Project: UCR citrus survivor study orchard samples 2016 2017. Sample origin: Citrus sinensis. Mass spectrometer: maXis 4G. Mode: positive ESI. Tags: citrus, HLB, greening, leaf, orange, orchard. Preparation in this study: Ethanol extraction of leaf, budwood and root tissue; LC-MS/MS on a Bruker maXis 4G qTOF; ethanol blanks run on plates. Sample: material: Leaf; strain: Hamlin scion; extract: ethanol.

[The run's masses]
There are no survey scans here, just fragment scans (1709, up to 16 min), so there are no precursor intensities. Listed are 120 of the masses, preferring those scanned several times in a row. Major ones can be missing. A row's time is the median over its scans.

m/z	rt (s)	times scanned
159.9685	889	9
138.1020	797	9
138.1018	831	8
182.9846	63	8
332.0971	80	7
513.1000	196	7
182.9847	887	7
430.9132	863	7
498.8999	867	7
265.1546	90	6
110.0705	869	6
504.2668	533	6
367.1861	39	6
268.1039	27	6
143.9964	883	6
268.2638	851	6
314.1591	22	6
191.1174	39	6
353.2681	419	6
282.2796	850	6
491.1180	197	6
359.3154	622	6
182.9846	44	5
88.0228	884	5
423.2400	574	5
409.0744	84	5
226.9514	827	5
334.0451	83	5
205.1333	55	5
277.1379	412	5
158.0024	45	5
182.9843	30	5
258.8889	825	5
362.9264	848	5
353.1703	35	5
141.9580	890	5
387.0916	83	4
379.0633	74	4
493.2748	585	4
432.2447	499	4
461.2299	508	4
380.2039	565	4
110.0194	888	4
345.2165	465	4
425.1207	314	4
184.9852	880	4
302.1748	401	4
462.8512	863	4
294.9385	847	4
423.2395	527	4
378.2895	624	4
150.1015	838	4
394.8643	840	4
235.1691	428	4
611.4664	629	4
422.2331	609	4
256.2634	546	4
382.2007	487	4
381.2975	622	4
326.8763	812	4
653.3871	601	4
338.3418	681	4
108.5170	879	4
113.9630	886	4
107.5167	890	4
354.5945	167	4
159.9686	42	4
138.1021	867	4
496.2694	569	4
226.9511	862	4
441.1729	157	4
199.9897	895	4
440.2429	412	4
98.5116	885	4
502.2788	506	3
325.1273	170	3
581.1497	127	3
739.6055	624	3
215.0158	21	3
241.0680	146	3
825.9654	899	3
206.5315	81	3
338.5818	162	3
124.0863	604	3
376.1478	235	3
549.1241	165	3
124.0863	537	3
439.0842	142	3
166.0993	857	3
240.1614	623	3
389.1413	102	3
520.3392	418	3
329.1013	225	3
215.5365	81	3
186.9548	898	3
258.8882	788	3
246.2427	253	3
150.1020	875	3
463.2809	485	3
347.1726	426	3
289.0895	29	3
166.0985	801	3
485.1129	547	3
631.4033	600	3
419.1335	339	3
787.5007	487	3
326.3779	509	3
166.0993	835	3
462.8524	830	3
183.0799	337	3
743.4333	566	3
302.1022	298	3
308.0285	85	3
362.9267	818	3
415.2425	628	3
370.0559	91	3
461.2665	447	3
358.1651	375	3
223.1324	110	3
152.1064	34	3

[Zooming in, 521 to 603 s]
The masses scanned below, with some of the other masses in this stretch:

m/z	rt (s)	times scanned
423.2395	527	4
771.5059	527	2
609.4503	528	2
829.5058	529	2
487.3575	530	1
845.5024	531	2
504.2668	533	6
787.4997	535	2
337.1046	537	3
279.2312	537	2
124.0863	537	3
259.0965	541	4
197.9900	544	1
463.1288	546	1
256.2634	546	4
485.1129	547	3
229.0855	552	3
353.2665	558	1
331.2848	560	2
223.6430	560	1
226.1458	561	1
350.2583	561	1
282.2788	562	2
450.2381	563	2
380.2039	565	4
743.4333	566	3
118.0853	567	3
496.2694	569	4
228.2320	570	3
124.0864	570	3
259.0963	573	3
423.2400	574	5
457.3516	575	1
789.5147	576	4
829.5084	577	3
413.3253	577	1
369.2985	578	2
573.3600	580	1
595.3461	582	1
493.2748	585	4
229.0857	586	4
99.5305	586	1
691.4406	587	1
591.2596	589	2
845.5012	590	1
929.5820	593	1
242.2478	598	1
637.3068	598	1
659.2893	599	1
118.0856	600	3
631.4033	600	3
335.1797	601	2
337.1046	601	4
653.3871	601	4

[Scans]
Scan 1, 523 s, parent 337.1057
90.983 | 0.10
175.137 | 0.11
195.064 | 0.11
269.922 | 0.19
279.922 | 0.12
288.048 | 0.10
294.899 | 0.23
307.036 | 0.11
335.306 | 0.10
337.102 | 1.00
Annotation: Ion formula probably C18H18NaO5+. A better scan would help confirm this.

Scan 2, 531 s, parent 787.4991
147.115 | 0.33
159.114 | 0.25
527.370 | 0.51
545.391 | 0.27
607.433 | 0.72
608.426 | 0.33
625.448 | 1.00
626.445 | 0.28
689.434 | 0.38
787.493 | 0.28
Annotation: Mass differences fit C6H10O5 to 625.448, C6H12O6 to 607.433. No confident formula. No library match.

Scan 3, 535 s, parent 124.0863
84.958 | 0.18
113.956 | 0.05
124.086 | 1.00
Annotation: Ion formula probably C6H10N3+. A better scan would help confirm this.

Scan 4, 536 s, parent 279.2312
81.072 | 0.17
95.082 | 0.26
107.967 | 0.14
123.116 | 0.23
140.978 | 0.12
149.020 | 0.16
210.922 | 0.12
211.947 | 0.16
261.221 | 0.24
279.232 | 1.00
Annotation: Ion formula probably C18H31O2+. Much of the strong signal is not assigned to this ion.

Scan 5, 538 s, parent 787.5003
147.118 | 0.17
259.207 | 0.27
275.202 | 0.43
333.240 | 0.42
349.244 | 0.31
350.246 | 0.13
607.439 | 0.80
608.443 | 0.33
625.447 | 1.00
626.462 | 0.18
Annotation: Mass differences fit C6H10O5 to 625.447, C6H12O6 to 607.439. No confident formula. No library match.

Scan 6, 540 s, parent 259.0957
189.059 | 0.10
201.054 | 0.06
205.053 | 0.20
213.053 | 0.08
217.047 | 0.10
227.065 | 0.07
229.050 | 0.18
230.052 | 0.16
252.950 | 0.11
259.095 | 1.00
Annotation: Ion formula probably C15H15O4+.

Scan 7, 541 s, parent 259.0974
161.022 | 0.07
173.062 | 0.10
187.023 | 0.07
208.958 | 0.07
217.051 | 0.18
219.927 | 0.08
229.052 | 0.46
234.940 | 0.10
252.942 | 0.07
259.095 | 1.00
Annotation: Ion formula probably C15H15O4+. A better scan would help confirm this.

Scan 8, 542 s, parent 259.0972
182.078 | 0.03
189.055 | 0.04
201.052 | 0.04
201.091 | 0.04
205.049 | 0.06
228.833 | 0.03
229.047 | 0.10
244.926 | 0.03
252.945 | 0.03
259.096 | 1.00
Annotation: Ion formula probably C15H15O4+.

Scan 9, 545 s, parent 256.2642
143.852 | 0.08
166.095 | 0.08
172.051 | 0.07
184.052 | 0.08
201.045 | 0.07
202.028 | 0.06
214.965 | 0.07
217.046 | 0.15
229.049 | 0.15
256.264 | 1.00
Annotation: Ion formula probably C16H34NO+. A better scan would help confirm this.

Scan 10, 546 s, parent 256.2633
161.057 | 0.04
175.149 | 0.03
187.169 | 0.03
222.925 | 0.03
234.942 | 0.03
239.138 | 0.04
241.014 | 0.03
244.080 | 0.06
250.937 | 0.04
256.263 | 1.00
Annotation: Ion formula probably C16H34NO+. A better scan would help confirm this.

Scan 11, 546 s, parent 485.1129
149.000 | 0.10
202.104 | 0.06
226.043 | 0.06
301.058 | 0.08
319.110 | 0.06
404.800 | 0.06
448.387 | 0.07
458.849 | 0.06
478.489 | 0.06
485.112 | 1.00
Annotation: Ion formula probably C23H21F3N2NaO3S+. This ion alone may not settle the call.

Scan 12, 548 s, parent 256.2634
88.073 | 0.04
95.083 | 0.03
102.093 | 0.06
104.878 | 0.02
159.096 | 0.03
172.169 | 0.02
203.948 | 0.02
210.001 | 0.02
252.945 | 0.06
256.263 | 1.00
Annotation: Ion formula probably C16H34NO+.

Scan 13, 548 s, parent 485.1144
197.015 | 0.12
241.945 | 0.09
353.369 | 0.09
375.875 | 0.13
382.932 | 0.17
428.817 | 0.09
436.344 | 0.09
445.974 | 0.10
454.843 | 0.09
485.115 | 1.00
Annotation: Ion formula probably C23H21F3N2NaO3S+. This ion alone may not settle the call.

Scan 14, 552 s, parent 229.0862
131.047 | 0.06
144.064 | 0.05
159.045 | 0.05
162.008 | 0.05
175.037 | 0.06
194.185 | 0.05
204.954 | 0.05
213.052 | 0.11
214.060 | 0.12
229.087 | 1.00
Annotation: Ion C14H13O3+, likely [M+H]+ of C14H12O3; structure open.

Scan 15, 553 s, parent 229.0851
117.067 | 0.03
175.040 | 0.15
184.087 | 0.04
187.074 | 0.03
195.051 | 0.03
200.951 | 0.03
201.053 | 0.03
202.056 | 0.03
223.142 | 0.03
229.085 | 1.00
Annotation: Ion formula probably C14H13O3+.

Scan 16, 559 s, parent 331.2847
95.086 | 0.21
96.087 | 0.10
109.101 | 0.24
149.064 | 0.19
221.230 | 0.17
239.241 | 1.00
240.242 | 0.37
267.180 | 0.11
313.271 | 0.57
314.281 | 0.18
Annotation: Ion C19H39O4+, likely [M+H]+ of C19H38O4; structure open. Much of the strong signal is not assigned to this ion.

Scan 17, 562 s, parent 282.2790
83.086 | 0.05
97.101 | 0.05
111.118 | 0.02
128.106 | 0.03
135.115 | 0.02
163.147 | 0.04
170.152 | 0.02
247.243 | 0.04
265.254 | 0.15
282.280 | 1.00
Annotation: Probably FA 18:1 amide, C18H35NO, as [M+H]+.
Peak formulas, by exact mass: 83.086 C6H11+; 97.101 C7H13+; 111.118 C8H15+; 128.106 C7H14NO+; 247.243 C18H31+; 265.254 C18H33O+; 282.280 C18H36NO+ (precursor)

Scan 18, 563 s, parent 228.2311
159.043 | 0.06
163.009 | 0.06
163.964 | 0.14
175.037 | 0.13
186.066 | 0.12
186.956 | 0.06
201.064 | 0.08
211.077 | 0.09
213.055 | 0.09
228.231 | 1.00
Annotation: Ion formula probably C14H30NO+. A better scan would help confirm this.

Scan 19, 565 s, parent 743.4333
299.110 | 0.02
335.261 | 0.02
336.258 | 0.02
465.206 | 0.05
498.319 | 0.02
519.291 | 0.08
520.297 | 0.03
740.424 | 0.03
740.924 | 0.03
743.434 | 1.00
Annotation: No confident formula. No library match.

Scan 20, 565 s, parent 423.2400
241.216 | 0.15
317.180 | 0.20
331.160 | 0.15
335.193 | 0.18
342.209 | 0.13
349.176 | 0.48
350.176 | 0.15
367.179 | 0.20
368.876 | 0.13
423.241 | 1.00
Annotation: Mass differences fit C4H8 to 367.179. No confident formula. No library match.

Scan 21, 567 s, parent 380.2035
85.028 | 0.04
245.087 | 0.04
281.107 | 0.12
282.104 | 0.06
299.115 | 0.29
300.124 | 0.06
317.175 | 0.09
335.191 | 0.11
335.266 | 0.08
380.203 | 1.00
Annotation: No confident formula. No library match.

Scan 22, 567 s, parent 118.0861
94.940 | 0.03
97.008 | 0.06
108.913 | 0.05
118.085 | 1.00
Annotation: Ion formula probably C5H12NO2+.

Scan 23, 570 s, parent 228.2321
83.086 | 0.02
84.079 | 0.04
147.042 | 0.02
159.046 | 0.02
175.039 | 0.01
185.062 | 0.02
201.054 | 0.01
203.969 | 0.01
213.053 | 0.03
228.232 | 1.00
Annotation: Ion formula probably C14H30NO+.

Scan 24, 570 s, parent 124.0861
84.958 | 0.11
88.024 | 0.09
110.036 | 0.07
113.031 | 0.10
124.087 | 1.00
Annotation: Ion formula probably C6H10N3+. A better scan would help confirm this.

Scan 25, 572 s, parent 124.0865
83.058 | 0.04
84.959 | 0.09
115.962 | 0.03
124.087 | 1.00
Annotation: Ion formula probably C6H10N3+. A better scan would help confirm this.

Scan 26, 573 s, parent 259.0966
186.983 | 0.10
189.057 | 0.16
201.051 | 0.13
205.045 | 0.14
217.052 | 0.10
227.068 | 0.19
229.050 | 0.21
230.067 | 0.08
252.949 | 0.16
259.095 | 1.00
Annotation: Composition C15H15O4+; not identified further.

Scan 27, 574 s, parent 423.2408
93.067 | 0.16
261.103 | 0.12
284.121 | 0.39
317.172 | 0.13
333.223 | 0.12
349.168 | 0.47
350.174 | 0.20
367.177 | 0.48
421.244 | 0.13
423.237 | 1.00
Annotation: Mass differences fit C4H8 to 367.177. No confident formula. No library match.

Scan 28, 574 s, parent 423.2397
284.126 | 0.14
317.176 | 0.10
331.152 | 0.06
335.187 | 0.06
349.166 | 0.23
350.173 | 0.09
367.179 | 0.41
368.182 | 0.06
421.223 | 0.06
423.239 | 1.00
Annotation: Mass differences fit C4H8 to 367.179. Formula candidates: C24H31N4O3+, score 0.11. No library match.

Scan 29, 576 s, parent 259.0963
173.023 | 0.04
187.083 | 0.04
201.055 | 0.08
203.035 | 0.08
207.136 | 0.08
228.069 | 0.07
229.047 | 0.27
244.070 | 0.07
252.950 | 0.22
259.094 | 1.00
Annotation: Composition C15H15O4+; not identified further.

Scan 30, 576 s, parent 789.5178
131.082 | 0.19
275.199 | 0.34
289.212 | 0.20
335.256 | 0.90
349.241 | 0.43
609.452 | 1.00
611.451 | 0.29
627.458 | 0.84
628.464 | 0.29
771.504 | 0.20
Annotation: Mass differences fit H2O to 771.504, C6H12O6 to 609.452. No confident formula. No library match.

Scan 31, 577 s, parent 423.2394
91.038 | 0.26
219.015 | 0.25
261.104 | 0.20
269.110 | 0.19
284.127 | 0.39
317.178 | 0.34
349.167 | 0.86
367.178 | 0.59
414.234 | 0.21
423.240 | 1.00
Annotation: Mass differences fit C4H8 to 367.178. By mass alone: 91.038 C3H7O3+. No confident formula. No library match.

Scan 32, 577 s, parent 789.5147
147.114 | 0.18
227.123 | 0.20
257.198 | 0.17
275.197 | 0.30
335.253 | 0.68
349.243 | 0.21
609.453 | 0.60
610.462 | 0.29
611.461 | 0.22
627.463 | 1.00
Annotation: Mass differences fit C6H10O5 to 627.463, C6H12O6 to 609.453. No confident formula. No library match.

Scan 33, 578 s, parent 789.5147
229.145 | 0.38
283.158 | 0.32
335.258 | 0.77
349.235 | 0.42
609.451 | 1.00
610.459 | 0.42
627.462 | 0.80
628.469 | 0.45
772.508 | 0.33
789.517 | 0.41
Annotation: Mass differences fit C6H10O5 to 627.462, C6H12O6 to 609.451. No confident formula. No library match.

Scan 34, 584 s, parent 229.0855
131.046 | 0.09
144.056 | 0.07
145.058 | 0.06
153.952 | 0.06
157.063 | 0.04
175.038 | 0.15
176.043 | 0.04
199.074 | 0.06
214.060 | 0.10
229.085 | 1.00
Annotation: Composition C14H13O3+; not identified further.

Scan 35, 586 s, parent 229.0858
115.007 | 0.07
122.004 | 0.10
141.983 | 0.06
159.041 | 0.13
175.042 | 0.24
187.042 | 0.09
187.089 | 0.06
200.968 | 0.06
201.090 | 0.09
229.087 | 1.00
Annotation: Ion C14H13O3+, likely [M+H]+ of C14H12O3; structure open.

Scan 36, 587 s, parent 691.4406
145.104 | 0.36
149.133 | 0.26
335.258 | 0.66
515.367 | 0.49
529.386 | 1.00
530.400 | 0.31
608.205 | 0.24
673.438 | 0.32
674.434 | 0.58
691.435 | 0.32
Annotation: Mass differences fit C6H10O5 to 529.386. By mass alone: 149.133 C11H17+. No confident formula. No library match.

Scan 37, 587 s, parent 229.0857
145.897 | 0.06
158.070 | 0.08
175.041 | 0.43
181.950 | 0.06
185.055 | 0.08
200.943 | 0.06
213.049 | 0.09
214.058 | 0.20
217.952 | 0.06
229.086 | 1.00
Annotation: Composition C14H13O3+; not identified further. A better scan would help confirm this.

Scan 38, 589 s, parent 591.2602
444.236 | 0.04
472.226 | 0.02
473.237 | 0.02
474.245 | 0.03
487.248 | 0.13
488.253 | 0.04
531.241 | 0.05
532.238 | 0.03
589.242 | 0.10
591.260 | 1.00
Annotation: Mass differences fit C2H4O2 to 531.241. No confident formula. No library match.

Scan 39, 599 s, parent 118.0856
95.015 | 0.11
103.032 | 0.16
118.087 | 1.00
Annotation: Composition C5H12NO2+; not identified further. A better scan would help confirm this.

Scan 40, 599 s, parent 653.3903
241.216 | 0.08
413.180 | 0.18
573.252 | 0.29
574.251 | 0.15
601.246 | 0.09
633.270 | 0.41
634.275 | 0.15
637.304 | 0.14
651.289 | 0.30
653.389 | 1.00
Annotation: Composition C33H58NaO11+; not identified further. A better scan would help confirm this. Much of the strong signal is not assigned to this ion.

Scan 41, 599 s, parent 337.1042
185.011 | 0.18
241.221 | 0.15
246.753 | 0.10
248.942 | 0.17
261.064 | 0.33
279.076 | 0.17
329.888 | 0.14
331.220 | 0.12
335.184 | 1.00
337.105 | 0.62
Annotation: Ion formula probably C18H18NaO5+. A better scan would help confirm this. Much of the strong signal is not assigned to this ion.

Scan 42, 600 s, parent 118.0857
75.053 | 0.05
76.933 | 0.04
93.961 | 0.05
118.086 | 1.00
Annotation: Ion formula probably C5H12NO2+. A better scan would help confirm this.

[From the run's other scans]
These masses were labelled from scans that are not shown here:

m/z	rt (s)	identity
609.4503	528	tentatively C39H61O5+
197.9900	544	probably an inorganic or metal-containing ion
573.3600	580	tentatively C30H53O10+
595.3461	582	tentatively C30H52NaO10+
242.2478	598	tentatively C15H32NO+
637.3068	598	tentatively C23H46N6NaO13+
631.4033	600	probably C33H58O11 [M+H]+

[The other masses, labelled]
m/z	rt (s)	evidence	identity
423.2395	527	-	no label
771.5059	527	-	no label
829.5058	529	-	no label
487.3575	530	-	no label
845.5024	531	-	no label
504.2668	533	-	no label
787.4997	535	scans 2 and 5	no label
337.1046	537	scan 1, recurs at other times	tentatively C18H18NaO5+ (perhaps background, or a peak's tail)
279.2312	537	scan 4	tentatively C18H31O2+ (the spectrum may be mixed)
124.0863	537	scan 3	tentatively C6H10N3+
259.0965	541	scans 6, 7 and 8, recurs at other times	tentatively C15H15O4+ (perhaps background, or a peak's tail)
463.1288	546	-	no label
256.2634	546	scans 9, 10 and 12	tentatively C16H34NO+
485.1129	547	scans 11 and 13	tentatively C23H21F3N2NaO3S+
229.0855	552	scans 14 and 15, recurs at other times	probably C14H12O3 [M+H]+ (perhaps background, or a peak's tail)
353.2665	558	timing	probably [M+Na]+ of the molecule that gives 331.2848 (C19H38O4)
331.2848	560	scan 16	probably C19H38O4 [M+H]+ (the spectrum may be mixed)
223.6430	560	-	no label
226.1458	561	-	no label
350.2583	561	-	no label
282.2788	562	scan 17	likely FA 18:1 amide, C18H35NO [M+H]+, usually a lab contaminant
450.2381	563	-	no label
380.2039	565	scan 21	no label
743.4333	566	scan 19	no label
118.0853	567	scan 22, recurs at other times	tentatively C5H12NO2+ (perhaps background, or a peak's tail)
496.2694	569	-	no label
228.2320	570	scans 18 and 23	tentatively C14H30NO+
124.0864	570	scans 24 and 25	tentatively C6H10N3+
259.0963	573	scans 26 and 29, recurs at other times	probably C15H15O4+ (perhaps background, or a peak's tail)
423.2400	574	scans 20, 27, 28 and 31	no label
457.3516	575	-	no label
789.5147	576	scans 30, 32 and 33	no label
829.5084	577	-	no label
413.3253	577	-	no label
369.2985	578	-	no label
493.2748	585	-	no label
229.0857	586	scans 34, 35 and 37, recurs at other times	probably C14H12O3 [M+H]+ (perhaps background, or a peak's tail)
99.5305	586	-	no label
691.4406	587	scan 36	no label
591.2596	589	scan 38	no label
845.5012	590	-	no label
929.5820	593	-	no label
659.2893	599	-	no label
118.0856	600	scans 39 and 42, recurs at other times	probably C5H12NO2+ (perhaps background, or a peak's tail)
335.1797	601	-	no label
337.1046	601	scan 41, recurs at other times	tentatively C18H18NaO5+ (the spectrum may be mixed) (perhaps background, or a peak's tail)
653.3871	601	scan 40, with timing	probably [M+Na]+ of the molecule that gives 631.4033 (C33H58O11)

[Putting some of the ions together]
- At 560 s, 2 masses probably come from one molecule, C19H38O4: 331.2848 [M+H]+ and 353.2665 [M+Na]+.
- At 600 s, 2 masses probably come from one molecule, C33H58O11: 631.4033 [M+H]+ and 653.3871 [M+Na]+.